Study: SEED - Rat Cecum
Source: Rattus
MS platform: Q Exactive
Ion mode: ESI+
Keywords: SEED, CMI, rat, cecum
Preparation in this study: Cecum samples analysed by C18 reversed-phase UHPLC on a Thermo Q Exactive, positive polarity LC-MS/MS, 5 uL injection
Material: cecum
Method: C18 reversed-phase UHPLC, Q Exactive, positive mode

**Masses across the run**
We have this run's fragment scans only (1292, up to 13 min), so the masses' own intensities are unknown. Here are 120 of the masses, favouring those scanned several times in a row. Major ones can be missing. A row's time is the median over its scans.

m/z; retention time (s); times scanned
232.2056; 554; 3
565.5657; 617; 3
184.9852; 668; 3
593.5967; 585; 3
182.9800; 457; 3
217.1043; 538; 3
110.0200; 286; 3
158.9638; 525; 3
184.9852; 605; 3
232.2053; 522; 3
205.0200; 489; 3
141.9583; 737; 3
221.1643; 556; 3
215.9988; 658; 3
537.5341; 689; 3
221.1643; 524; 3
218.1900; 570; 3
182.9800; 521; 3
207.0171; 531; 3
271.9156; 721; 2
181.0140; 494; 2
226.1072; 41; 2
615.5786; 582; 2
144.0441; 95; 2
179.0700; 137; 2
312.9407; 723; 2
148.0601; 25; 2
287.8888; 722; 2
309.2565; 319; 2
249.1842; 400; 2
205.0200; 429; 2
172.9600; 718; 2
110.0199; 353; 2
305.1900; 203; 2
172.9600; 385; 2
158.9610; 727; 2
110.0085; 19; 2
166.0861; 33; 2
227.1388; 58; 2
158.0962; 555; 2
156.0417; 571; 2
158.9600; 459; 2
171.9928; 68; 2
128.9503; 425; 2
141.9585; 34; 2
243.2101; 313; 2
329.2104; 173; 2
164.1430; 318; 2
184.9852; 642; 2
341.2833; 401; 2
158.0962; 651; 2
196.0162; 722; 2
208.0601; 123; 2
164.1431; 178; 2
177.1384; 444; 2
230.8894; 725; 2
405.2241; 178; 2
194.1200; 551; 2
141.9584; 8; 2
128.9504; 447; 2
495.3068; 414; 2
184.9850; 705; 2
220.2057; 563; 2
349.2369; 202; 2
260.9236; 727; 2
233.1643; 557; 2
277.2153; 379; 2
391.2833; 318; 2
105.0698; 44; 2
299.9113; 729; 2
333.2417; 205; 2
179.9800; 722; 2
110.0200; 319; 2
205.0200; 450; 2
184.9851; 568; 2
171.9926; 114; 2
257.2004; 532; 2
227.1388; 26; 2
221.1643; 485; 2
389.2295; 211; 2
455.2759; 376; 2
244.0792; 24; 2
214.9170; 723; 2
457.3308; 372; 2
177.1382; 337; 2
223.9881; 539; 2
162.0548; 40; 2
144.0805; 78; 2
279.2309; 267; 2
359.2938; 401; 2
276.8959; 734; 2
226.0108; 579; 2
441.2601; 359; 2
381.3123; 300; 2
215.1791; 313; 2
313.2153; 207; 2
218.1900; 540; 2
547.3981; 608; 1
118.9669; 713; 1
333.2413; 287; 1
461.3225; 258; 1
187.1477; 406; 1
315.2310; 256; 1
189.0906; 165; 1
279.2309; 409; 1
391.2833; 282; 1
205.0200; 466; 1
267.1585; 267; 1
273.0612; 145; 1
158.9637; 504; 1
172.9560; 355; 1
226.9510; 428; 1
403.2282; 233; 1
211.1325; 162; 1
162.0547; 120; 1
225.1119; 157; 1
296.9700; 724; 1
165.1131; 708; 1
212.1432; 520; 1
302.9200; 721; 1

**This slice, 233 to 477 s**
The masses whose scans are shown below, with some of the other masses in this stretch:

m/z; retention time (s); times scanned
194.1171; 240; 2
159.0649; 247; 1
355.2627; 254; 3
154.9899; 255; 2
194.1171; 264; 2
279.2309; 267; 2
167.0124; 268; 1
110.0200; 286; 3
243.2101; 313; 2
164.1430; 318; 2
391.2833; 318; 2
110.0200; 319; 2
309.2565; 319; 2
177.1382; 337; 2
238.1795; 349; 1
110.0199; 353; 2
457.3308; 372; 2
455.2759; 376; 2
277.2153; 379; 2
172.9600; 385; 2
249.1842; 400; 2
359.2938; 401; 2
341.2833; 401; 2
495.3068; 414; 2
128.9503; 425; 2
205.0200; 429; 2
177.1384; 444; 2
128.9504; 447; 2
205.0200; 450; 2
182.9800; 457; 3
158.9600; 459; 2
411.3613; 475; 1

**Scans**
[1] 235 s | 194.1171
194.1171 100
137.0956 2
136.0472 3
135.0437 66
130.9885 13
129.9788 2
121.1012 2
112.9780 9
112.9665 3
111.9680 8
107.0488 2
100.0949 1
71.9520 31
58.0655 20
Likely formula C11H16NO2 ([M]+, ion C11H16NO2+). Estimated probability 0.81.
Structure candidates for C11H16NO2 [M]+, most likely first:
  (4-carboxyphenyl)methyl-trimethylazanium, C[N+](C)(C)Cc1ccc(C(=O)O)cc1 (48%)
  (3-carboxyphenyl)methyl-trimethylazanium, C[N+](C)(C)Cc1cccc(C(=O)O)c1 (3%)
  not listed (49%)
Assigned peaks:
  58.0655: C3H8N+
  135.0437: C8H7O2+ (loss of C3H9N)
  194.1171: C11H16NO2+ (precursor)

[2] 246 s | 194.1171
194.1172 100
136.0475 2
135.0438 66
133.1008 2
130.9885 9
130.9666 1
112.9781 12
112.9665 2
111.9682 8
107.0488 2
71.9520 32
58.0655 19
Likely formula C11H16NO2 ([M]+, ion C11H16NO2+). Estimated probability 0.81.
Structure candidates for C11H16NO2 [M]+, most likely first:
  (4-carboxyphenyl)methyl-trimethylazanium, C[N+](C)(C)Cc1ccc(C(=O)O)cc1 (48%)
  (3-carboxyphenyl)methyl-trimethylazanium, C[N+](C)(C)Cc1cccc(C(=O)O)c1 (3%)
  not listed (49%)
Assigned peaks:
  58.0655: C3H8N+
  135.0438: C8H7O2+ (loss of C3H9N)
  194.1172: C11H16NO2+ (precursor)

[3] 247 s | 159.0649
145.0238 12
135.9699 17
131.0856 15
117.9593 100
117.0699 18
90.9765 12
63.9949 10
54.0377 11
Ion formula probably C7H11O4+. This scan alone may not settle the call.

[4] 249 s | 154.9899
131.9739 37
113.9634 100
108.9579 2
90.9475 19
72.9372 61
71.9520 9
Likely inorganic or metal-containing ion. Estimated probability 0.80.

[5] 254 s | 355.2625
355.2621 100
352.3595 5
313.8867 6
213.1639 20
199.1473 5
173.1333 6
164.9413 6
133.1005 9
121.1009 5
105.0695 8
Likely formula C24H34O2 ([M+H]+, ion C24H35O2+). Estimated probability 0.70.
Structure candidates for C24H36O3 [M+H-H2O]+, most likely first:
  Anagestone acetate, CC(=O)OC1(C(C)=O)CCC2C3CC(C)C4=CCCCC4(C)C3CCC21C (15%)
  not listed (85%)
Assigned peaks:
  105.0695: C8H9+
  121.1009: C9H13+
  133.1005: C10H13+
  199.1473: C15H19+
  213.1639: C16H21+
  355.2621: C24H35O2+ (precursor)

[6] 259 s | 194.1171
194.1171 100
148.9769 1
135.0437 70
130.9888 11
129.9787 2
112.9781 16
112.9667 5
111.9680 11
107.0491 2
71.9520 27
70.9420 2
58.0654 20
Likely formula C11H16NO2 ([M]+, ion C11H16NO2+). Estimated probability 0.81.
Structure candidates for C11H16NO2 [M]+, most likely first:
  (4-carboxyphenyl)methyl-trimethylazanium, C[N+](C)(C)Cc1ccc(C(=O)O)cc1 (48%)
  (3-carboxyphenyl)methyl-trimethylazanium, C[N+](C)(C)Cc1cccc(C(=O)O)c1 (3%)
  not listed (49%)
Assigned peaks:
  58.0654: C3H8N+
  135.0437: C8H7O2+ (loss of C3H9N)
  194.1171: C11H16NO2+ (precursor)

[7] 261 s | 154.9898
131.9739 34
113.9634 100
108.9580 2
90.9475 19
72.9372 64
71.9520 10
Likely inorganic or metal-containing ion. Estimated probability 0.80.

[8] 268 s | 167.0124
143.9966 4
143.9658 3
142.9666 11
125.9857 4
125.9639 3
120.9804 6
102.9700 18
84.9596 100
Likely inorganic or metal-containing ion. Estimated probability 0.80.

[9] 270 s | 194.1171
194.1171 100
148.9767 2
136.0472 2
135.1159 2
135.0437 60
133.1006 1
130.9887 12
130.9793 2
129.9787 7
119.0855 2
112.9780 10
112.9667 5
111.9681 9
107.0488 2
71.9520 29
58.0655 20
Likely formula C11H16NO2 ([M]+, ion C11H16NO2+). Estimated probability 0.81.
Structure candidates for C11H16NO2 [M]+, most likely first:
  (4-carboxyphenyl)methyl-trimethylazanium, C[N+](C)(C)Cc1ccc(C(=O)O)cc1 (48%)
  (3-carboxyphenyl)methyl-trimethylazanium, C[N+](C)(C)Cc1cccc(C(=O)O)c1 (3%)
  not listed (49%)
Assigned peaks:
  58.0655: C3H8N+
  135.0437: C8H7O2+ (loss of C3H9N)
  194.1171: C11H16NO2+ (precursor)

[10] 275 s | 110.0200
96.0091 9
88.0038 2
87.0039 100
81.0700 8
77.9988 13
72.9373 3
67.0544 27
Likely inorganic or metal-containing ion. This scan alone may not settle the call. Estimated probability 0.90.

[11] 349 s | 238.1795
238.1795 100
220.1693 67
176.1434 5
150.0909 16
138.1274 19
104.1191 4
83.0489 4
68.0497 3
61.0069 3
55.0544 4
Likely formula C14H23NO2 ([M+H]+, ion C14H24NO2+). Estimated probability 0.99.
Assigned peaks:
  55.0544: C4H7+
  68.0497: C4H6N+
  83.0489: C5H7O+
  138.1274: C9H16N+
  150.0909: C9H12NO+ (loss of C5H12O)
  176.1434: C12H18N+ (loss of C2H6O2)
  220.1693: C14H22NO+ (loss of H2O)
  238.1795: C14H24NO2+ (precursor)

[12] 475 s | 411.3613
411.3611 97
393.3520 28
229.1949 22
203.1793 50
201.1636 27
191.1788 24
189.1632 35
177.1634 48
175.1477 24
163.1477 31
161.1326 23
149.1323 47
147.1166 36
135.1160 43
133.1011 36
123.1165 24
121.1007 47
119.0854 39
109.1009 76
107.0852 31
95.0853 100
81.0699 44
Level 3: related to the [M+H]+ ion of 17(21)-Hopen-6-one, CC(C)C1=C2CCC3(C)C(CCC4C5(C)CCCC(C)(C)C5C(=O)CC43C)C2(C)CC1, with -CH2 (-14.0157 Da). 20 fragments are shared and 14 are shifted. Formula C29H46O, [M+H]+. Reads as one CH2 fewer (demethylated form or lower homolog). The scaffold is a hypothesis.
Assigned peaks:
  81.0699: C6H9+
  95.0853: C7H11+
  107.0852: C8H11+
  109.1009: C8H13+
  119.0854: C9H11+
  121.1007: C9H13+
  123.1165: C9H15+
  133.1011: C10H13+
  135.1160: C10H15+
  147.1166: C11H15+
  149.1323: C11H17+
  161.1326: C12H17+
  163.1477: C12H19+
  175.1477: C13H19+
  177.1634: C13H21+
  189.1632: C14H21+
  191.1788: C14H23+
  201.1636: C15H21+
  203.1793: C15H23+
  229.1949: C17H25+
  393.3520: C29H45+ (loss of H2O)
  411.3611: C29H47O+ (precursor)

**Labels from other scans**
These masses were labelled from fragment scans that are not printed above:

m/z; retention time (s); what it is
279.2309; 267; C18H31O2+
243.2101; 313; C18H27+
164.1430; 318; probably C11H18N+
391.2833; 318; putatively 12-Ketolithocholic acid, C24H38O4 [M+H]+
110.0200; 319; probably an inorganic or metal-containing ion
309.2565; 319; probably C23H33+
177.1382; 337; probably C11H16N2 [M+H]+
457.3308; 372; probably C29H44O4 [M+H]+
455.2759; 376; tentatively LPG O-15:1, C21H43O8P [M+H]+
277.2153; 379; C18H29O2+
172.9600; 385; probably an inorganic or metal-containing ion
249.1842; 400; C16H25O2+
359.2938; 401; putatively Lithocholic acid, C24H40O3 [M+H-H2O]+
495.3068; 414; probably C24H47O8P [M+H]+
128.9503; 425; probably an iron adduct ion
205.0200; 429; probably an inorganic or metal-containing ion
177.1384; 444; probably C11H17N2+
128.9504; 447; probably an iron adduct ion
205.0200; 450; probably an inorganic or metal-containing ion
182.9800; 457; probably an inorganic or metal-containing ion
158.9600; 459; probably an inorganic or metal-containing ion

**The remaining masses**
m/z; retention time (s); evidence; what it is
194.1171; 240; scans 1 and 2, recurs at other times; probably C11H16NO2 [M]+ (perhaps background, or a peak's tail)
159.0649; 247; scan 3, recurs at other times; tentatively C7H11O4+ (perhaps background, or a peak's tail)
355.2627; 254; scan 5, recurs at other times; probably C24H34O2 [M+H]+ (perhaps background, or a peak's tail)
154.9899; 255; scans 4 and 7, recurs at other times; probably an inorganic or metal-containing ion (perhaps background, or a peak's tail)
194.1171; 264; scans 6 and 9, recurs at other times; probably C11H16NO2 [M]+ (perhaps background, or a peak's tail)
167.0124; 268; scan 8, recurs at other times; probably an inorganic or metal-containing ion (perhaps background, or a peak's tail)
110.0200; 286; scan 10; probably an inorganic or metal-containing ion
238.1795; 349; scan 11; probably C14H23NO2 [M+H]+
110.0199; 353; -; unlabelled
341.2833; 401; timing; probably [M+H-2H2O]+ of the molecule that gives 359.2938 (putatively Lithocholic acid)
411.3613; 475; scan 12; probably C29H46O [M+H]+

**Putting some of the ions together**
- At 401 s, 2 masses probably come from one molecule, putatively Lithocholic acid (C24H40O3): 359.2938 [M+H-H2O]+ and 341.2833 [M+H-2H2O]+.